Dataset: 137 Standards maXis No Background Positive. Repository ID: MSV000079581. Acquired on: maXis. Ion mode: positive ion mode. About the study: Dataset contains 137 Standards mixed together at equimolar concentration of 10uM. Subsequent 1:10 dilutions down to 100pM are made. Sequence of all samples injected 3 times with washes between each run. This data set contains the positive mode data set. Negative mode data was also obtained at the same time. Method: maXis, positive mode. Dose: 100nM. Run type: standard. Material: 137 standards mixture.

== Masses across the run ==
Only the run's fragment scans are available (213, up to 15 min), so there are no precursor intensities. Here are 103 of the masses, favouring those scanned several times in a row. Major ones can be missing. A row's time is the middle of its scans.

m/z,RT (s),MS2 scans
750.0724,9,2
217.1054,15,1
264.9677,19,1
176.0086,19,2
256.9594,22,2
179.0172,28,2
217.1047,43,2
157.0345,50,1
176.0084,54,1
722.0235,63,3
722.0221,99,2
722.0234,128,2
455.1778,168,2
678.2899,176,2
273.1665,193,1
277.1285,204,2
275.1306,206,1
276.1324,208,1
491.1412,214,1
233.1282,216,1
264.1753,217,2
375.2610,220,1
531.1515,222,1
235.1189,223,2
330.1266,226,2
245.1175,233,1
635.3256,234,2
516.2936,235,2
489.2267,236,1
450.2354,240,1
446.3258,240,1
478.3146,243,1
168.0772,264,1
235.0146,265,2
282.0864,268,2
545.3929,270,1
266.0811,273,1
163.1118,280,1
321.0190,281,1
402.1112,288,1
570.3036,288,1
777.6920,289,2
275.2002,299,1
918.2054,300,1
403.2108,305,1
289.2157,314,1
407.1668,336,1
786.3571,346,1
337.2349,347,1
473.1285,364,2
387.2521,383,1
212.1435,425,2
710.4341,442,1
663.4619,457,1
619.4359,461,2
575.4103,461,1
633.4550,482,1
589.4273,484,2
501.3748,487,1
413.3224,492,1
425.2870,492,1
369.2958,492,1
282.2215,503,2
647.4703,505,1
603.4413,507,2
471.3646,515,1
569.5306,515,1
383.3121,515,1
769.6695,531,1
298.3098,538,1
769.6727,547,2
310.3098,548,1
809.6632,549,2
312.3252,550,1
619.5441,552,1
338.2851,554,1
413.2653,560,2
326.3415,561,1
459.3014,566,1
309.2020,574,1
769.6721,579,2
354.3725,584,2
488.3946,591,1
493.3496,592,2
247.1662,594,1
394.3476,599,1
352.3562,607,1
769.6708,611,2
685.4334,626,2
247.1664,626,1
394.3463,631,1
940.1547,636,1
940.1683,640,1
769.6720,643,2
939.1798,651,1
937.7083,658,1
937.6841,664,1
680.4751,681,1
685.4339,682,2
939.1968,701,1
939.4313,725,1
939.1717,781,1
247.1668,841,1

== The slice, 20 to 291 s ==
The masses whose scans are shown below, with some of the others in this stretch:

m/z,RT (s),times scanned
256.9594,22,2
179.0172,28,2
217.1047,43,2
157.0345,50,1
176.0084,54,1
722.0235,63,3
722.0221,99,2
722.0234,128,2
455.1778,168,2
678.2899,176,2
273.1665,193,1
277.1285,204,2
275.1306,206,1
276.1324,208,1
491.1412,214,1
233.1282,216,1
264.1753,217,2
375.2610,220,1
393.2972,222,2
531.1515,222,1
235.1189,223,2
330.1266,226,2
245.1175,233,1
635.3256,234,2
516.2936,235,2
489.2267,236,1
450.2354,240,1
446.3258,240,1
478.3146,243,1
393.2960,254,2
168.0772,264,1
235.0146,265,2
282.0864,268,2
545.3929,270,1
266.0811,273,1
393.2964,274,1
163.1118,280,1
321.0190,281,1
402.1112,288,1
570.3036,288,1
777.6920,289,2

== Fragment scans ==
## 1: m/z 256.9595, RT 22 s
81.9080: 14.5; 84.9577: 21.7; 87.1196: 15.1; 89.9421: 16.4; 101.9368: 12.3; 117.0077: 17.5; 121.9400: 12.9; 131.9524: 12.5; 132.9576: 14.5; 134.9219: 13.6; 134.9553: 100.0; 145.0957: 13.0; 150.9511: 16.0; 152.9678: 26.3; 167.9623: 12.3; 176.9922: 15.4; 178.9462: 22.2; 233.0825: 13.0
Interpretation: Precursor loses HPO3 to 176.9922. Formula: undetermined. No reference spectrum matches.

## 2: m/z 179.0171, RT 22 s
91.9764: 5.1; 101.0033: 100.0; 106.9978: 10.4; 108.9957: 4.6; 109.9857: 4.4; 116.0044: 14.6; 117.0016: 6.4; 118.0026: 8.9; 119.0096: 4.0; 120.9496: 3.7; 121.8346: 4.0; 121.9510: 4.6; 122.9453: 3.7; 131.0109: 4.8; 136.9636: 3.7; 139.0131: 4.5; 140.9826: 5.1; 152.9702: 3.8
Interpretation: Ion formula C4H12NaO2S2+; adduct and structure open. Another ion of the same compound would help confirm this. (p = 0.94).
Peak assignments: 106.9978 C3H7S2+ | 101.0033 C2H6NaOS+

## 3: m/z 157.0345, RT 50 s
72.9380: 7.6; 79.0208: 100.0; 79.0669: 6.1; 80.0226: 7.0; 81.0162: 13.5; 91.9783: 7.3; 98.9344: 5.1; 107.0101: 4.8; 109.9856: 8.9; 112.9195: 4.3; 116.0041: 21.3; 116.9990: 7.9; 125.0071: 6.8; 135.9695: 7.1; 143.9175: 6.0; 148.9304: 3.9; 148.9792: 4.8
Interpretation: Tentative composition C4H13O2S2+. The call may need more than this one scan. (p = 0.82).
Peak assignments: 79.0208 C2H7OS+

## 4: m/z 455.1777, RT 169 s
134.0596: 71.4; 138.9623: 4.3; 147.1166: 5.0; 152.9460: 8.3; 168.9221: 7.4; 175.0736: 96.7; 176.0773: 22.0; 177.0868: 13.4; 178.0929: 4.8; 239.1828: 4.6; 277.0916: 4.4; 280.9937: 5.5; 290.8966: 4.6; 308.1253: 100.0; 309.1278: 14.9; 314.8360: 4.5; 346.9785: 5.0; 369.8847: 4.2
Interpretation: [M+H]+ of C20H22N8O5. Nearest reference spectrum Methotrexate, CN(Cc1cnc2nc(N)nc(N)c2n1)c1ccc(C(=O)NC(CCC(=O)O)C(=O)O)cc1; the fit is partial, so an isomer is as likely. Compound class: Organic acids and derivatives > Carboxylic acids and derivatives.
Peak assignments: 177.0868 C6H13N2O4+ | 175.0736 C9H9N3O+• | 134.0596 C8H8NO+

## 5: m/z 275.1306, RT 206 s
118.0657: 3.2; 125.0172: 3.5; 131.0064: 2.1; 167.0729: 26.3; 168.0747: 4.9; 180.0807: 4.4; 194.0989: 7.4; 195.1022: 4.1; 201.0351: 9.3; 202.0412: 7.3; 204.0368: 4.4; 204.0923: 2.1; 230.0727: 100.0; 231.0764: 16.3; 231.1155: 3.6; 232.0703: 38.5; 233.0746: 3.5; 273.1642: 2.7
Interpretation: C16H19ClN2, seen as [M+H]+; assigned to chlorpheniramine, CN(C)CCC(c1ccc(Cl)cc1)c1ccccn1. (p = 0.98). Class: Pyridines and derivatives.
Peak assignments: 230.0727 C14H13ClN+ | 202.0412 C12H9ClN+ (*C(c1ccc(Cl)cc1)c1ccccn1) | 167.0729 C12H9N+•
Chance of each structure for C16H19ClN2 [M+H]+: chlorpheniramine, CN(C)CCC(c1ccc(Cl)cc1)c1ccccn1: 0.98 | other: 0.02

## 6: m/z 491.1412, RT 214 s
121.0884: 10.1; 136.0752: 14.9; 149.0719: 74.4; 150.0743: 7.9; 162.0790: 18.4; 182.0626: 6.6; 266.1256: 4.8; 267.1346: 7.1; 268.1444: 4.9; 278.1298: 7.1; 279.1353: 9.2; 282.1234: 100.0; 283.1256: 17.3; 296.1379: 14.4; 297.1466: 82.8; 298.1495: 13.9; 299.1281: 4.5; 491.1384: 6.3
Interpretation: Ion C22H27N4O5S2+, likely [M]+ of C22H27N4O5S2; structure open.

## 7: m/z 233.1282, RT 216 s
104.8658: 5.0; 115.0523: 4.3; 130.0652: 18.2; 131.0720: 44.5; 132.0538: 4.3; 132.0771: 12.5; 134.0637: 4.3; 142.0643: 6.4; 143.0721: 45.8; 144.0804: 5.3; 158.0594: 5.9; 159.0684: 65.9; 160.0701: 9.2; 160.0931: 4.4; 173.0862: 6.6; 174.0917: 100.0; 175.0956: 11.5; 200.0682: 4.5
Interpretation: Tentative: Melatonin (C13H16N2O2, [M+H]+), COc1ccc2[nH]cc(CCNC(C)=O)c2c1, or a close isomer. The isomer Aminoglutethimide (CCC1(c2ccc(N)cc2)CCC(=O)NC1=O) fits about as well. Belongs to Indoles and derivatives.
Peak assignments: 174.0917 C11H12NO+ | 159.0684 C10H9NO+• | 158.0594 C10H8NO+ | 144.0804 C10H10N+ | 143.0721 C10H9N+• | 142.0643 C10H8N+ | 131.0720 C9H9N+• | 130.0652 C9H8N+

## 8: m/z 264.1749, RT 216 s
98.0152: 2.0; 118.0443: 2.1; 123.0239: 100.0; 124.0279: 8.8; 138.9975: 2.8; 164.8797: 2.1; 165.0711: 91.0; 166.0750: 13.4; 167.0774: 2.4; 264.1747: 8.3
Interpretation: Ion formula C16H23FNO+; adduct and structure open. (p = 0.94). Class: Organooxygen compounds.
Peak assignments: 264.1747 precursor | 165.0711 C10H10FO+ | 123.0239 C7H4FO+

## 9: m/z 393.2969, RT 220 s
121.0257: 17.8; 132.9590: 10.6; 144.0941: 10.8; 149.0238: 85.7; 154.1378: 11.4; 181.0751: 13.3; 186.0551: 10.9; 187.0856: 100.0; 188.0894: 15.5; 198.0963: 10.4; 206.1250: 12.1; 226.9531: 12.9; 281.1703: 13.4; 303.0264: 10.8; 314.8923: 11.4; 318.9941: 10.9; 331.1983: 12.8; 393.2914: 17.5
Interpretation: Tentative composition C22H42NaO4+. The call may need more than this one scan. Some main peaks are unassigned, so the spectrum may be mixed.

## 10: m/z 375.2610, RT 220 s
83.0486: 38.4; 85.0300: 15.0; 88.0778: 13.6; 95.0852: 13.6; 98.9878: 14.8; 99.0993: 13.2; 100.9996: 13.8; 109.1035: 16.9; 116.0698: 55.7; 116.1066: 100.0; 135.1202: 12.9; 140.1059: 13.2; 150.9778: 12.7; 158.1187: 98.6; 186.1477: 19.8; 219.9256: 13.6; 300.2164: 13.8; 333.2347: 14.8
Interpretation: By mass alone: 116.0698 C5H10NO2+, 95.0852 C7H11+. Formula: undetermined. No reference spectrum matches.

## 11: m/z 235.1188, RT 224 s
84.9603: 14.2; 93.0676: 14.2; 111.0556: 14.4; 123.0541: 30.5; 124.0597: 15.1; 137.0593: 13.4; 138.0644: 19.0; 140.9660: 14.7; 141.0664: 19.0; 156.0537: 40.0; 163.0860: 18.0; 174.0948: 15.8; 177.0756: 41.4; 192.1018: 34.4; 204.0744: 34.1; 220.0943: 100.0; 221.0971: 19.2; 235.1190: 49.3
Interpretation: Ion formula C11H15N4O2+; adduct and structure open. This scan alone may not settle the call.

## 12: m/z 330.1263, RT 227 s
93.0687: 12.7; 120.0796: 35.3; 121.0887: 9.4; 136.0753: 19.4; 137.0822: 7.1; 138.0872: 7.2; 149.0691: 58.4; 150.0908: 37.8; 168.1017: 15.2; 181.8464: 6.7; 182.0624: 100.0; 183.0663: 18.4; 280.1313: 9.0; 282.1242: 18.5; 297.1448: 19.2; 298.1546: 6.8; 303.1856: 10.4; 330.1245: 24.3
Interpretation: C17H19N3O2S, seen as [M+H]+; assigned to Ufiprazole, COc1ccc2nc(SCc3ncc(C)c(OC)c3C)[nH]c2c1. (p = 0.94). Class: Benzimidazoles.
Peak assignments: 330.1245 precursor | 298.1546 C17H20N3O2+ | 297.1448 C17H19N3O2+• | 282.1242 C16H16N3O2+ | 182.0624 C9H12NOS+ (*SCc1ncc(C)c(OC)c1C) | 168.1017 C9H14NO2+ | 150.0908 C9H12NO+ (*Cc1ncc(C)c(OC)c1C) | 136.0753 C8H10NO+ (*c1ncc(C)c(OC)c1C) | 120.0796 C8H10N+ | 93.0687 C7H9+
Chance of each structure for C17H19N3O2S [M+H]+: Ufiprazole, COc1ccc2nc(SCc3ncc(C)c(OC)c3C)[nH]c2c1: 0.94 | other: 0.06

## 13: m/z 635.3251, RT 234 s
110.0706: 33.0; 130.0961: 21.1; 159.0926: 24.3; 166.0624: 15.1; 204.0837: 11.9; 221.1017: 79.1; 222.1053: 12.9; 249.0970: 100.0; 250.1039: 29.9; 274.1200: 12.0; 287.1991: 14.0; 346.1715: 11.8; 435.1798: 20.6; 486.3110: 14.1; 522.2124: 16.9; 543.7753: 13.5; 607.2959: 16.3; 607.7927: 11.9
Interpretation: Precursor loses C2H4 to 607.2959. By mass alone: 110.0706 C5H8N3+. Formula: undetermined. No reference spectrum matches.

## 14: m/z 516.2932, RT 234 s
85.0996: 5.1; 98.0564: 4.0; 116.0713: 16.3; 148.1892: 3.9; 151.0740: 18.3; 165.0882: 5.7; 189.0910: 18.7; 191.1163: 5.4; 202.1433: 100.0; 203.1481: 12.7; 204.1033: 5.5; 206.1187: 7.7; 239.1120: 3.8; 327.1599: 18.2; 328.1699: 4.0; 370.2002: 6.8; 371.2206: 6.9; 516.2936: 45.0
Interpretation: Likely COc1ccc(CC2c3cc(OC)c(OC)cc3CC[N+]2(C)CCC(=O)OCCCCCO)cc1OC (C29H42NO7, [M]+). (p = 0.72). Class: Isoquinolines and derivatives.
Peak assignments: 516.2936 precursor | 371.2206 C23H31O4+ | 370.2002 C22H28NO4+ | 327.1599 C20H23O4+ | 202.1433 C10H20NO3+ | 189.0910 C12H13O2+ | 116.0713 C5H10NO2+
Chance of each structure for C29H42NO7 [M]+: COc1ccc(CC2c3cc(OC)c(OC)cc3CC[N+]2(C)CCC(=O)OCCCCCO)cc1OC: 0.72 | other: 0.28

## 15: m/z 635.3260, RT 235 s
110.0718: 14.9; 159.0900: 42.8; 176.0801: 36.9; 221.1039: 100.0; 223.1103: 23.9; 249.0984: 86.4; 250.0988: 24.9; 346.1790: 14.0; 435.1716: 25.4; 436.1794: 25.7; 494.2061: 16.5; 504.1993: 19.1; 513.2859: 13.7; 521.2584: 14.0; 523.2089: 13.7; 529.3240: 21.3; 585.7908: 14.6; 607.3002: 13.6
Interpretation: Formula: undetermined. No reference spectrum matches.

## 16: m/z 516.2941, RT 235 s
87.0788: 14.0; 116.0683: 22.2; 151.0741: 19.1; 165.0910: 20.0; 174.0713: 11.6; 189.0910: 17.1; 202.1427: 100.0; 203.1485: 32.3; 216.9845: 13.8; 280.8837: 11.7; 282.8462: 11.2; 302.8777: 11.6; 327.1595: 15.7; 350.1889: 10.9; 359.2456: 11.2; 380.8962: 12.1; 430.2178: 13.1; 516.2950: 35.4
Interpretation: Likely COc1ccc(CC2c3cc(OC)c(OC)cc3CC[N+]2(C)CCC(=O)OCCCCCO)cc1OC (C29H42NO7, [M]+).

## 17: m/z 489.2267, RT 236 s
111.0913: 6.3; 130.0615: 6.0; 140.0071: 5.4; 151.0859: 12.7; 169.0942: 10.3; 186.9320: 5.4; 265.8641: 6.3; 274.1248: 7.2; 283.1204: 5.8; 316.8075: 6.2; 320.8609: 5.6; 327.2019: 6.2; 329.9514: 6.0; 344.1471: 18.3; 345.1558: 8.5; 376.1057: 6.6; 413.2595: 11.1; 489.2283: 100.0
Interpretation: Tentatively Vardenafil, CCCc1nc(C)c2c(=O)nc(-c3cc(S(=O)(=O)N4CCN(CC)CC4)ccc3OCC)[nH]n12 (C23H32N6O4S, [M+H]+). This scan alone may not settle the call. (p = 0.54).
Peak assignments: 489.2283 precursor | 376.1057 C16H18N5O4S+ | 345.1558 C17H21N4O4+ | 344.1471 C17H20N4O4+• | 327.2019 C15H27N4O4+ | 283.1204 C12H19N4O2S+ | 274.1248 C16H20NOS+ | 151.0859 C8H11N2O+ | 130.0615 C4H8N3O2+ | 111.0913 C6H11N2+
Chance of each structure for C23H32N6O4S [M+H]+: Vardenafil, CCCc1nc(C)c2c(=O)nc(-c3cc(S(=O)(=O)N4CCN(CC)CC4)ccc3OCC)[nH]n12: 0.54 | other: 0.46

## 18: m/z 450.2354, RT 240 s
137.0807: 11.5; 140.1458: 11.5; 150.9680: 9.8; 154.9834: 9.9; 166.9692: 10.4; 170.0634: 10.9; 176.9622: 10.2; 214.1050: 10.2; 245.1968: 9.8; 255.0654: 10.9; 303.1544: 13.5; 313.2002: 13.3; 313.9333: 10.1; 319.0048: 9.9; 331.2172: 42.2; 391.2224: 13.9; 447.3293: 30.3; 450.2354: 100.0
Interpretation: Ion formula C24H33N3NaO4+; adduct and structure open. Another ion of the same compound would help confirm this.

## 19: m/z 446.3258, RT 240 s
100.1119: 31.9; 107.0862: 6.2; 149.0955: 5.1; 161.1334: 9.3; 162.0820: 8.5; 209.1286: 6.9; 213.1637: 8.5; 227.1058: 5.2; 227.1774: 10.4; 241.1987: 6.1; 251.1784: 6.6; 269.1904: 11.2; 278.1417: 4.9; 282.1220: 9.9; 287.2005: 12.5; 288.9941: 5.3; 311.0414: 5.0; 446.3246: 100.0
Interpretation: Tentative composition C27H44NO4+.

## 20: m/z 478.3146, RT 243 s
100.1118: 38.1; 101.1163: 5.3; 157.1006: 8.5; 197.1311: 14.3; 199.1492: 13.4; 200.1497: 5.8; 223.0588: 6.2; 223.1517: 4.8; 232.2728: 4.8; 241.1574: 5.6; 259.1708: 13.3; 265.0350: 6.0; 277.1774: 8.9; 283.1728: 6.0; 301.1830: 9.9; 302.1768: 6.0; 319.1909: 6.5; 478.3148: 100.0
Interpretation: By mass alone: 157.1006 C12H13+, 100.1118 C6H14N+. Formula: undetermined. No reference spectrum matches.

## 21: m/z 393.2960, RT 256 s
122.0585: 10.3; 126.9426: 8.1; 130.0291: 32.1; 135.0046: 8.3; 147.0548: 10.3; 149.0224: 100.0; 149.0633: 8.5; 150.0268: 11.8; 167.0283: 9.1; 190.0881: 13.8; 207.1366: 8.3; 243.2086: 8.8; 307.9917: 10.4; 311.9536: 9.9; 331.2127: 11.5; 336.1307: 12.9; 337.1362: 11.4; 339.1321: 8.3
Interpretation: Tentative composition C22H42NaO4+. The call may need more than this one scan. Some main peaks are unassigned, so the spectrum may be mixed.

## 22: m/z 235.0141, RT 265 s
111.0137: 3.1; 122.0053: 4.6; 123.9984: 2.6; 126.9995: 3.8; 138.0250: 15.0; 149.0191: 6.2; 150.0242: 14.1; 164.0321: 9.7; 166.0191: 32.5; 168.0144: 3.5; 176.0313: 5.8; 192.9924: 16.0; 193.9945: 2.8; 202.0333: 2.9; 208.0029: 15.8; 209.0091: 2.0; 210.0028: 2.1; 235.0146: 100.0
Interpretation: Level 2: Riluzole | C8H5F3N2OS | [M+H]+ | Nc1nc2ccc(OC(F)(F)F)cc2s1 A positional isomer or stereoisomer could give the same spectrum. Belongs to Benzothiazoles.
Peak assignments: 235.0146 precursor | 208.0029 C7H5F3NOS+ | 192.9924 C7H4F3OS+ | 176.0313 C7H5F3NO+ | 168.0144 C7H5FN2S+• | 166.0191 C7H6N2OS+• | 164.0321 C6H5F3NO+ | 150.0242 C7H6N2S+• | 138.0250 C6H6N2S+• | 122.0053 C6H4NS+

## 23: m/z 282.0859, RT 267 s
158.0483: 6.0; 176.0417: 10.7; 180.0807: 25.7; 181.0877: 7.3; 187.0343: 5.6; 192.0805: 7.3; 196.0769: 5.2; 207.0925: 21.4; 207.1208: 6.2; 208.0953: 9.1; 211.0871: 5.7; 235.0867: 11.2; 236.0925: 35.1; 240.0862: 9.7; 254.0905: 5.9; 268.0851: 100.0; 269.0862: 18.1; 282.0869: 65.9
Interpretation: Likely Nitrazepam, O=C1CN=C(c2ccccc2)c2cc([N+](=O)[O-])ccc2N1 (C15H11N3O3, [M+H]+).

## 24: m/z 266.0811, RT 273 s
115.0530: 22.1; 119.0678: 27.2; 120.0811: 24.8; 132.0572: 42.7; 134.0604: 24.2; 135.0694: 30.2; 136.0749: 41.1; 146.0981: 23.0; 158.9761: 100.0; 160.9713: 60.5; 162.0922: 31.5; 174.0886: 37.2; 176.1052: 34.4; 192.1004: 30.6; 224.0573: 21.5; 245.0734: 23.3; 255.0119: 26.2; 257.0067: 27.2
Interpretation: Formula: undetermined. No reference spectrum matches.

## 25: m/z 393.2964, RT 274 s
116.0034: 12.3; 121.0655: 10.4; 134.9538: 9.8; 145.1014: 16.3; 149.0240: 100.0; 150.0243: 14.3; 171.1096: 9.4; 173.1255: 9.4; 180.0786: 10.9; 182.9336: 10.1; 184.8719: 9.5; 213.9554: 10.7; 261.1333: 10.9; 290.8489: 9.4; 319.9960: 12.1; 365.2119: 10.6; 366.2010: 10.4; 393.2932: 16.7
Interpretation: By mass alone: 145.1014 C11H13+, 121.0655 C8H9O+. Formula: undetermined. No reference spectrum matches.

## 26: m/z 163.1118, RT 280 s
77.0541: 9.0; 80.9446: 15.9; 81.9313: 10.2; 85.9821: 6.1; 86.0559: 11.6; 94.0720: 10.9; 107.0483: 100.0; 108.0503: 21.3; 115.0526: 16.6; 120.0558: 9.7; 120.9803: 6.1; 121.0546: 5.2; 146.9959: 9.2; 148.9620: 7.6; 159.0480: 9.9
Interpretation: Ion C11H15O+, likely [M+H]+ of C11H14O; structure open. (p = 0.78).
Peak assignments: 107.0483 C7H7O+

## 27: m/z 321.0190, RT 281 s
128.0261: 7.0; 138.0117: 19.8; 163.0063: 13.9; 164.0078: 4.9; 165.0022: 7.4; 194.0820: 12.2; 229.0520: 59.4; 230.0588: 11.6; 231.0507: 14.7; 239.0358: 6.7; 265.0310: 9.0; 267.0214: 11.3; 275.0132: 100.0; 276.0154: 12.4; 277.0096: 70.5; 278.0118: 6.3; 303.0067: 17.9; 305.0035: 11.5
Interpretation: Level 2: lorazepam | C15H10Cl2N2O2 | [M+H]+ | c1cc2c(cc1Cl)C(c1ccccc1Cl)=NC(O)C(=O)N2 The isomer O=C1N=C(c2ccccc2Cl)c2cc(Cl)ccc2NC1O fits about as well. Class: Organoheterocyclic compounds > Benzodiazepines.
Peak assignments: 303.0067 C15H9Cl2N2O+ | 275.0132 C14H9Cl2N2+ | 239.0358 C14H8ClN2+ | 230.0588 C13H11ClN2+• | 229.0520 C13H10ClN2+ | 128.0261 C6H7ClN+

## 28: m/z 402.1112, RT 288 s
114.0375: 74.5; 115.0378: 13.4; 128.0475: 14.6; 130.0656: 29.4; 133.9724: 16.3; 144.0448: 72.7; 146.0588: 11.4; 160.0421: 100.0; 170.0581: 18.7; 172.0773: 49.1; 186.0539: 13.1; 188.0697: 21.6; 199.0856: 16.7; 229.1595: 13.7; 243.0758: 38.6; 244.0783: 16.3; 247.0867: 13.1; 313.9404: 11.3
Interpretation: [M+H]+ of C19H19N3O5S. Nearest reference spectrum oxacillin, Cc1onc(-c2ccccc2)c1C(=O)NC1C(=O)N2C1SC(C)(C)C2C(=O)O; the fit is partial, so an isomer is as likely. Class: Organic acids and derivatives > Carboxylic acids and derivatives.
Peak assignments: 243.0758 C13H11N2O3+ | 199.0856 C12H11N2O+ | 188.0697 C11H10NO2+ | 170.0581 C3H12N3O3S+ | 160.0421 C6H10NO2S+ | 144.0448 C9H6NO+ | 130.0656 C9H8N+ | 114.0375 C5H8NS+

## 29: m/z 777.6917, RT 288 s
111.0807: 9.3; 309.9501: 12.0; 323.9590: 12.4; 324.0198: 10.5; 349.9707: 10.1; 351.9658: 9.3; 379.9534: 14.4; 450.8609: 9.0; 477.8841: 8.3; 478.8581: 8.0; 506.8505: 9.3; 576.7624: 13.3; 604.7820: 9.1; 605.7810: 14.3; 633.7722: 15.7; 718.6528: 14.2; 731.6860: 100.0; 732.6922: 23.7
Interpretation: Ion formula C47H94NaO6+; adduct and structure open. This scan alone may not settle the call.

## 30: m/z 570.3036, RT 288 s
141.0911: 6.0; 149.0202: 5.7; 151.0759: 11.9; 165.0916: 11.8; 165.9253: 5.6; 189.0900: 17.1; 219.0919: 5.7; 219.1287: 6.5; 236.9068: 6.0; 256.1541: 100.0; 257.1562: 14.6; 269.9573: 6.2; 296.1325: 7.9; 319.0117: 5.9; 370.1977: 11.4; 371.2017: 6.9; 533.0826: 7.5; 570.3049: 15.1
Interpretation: By mass alone: 165.0916 C10H13O2+, 151.0759 C9H11O2+, 141.0911 C8H13O2+. Formula: undetermined. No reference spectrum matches.

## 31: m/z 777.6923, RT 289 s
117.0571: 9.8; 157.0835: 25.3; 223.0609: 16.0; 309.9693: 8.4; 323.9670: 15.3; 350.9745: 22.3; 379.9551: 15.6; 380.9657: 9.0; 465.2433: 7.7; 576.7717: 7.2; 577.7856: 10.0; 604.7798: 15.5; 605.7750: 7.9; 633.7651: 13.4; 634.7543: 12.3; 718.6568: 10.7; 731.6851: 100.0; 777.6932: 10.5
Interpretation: Ion formula C47H94NaO6+; adduct and structure open. This scan alone may not settle the call.

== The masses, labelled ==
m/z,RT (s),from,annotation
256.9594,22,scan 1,no label
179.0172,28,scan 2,probably C4H12NaO2S2+
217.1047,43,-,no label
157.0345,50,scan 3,tentatively C4H13O2S2+
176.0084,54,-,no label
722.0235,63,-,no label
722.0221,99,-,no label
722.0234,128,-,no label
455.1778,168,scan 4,"tentatively Methotrexate or an isomer, C20H22N8O5 [M+H]+"
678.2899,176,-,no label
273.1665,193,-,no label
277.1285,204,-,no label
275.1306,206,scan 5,"chlorpheniramine, C16H19ClN2 [M+H]+"
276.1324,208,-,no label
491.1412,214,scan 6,probably C22H27N4O5S2 [M]+
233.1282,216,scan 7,"tentatively Melatonin or an isomer, C13H16N2O2 [M+H]+"
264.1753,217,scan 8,C16H23FNO+
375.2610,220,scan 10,no label
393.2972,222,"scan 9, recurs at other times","tentatively C22H42NaO4+ (the spectrum may be mixed) (perhaps background, or a peak's tail)"
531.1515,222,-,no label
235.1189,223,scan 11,probably C11H15N4O2+
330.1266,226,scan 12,"Ufiprazole, C17H19N3O2S [M+H]+"
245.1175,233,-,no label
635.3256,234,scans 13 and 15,no label
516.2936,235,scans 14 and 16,"likely COc1ccc(CC2c3cc(OC)c(OC)cc3CC[N+]2(C)CCC(=O)OCCCCCO)cc1OC, C29H42NO7 [M]+"
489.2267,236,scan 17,"tentatively Vardenafil, C23H32N6O4S [M+H]+"
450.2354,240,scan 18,probably C24H33N3NaO4+
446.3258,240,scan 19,tentatively C27H44NO4+
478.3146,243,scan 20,no label
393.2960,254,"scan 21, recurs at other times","tentatively C22H42NaO4+ (the spectrum may be mixed) (perhaps background, or a peak's tail)"
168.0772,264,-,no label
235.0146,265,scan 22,"putatively Riluzole, C8H5F3N2OS [M+H]+"
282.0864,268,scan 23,"likely Nitrazepam, C15H11N3O3 [M+H]+"
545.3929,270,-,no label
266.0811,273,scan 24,no label
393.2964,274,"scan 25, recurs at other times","no label (perhaps background, or a peak's tail)"
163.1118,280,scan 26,probably C11H14O [M+H]+
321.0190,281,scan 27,"putatively lorazepam or an isomer, C15H10Cl2N2O2 [M+H]+"
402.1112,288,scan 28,"tentatively oxacillin or an isomer, C19H19N3O5S [M+H]+"
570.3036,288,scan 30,no label
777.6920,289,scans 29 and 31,probably C47H94NaO6+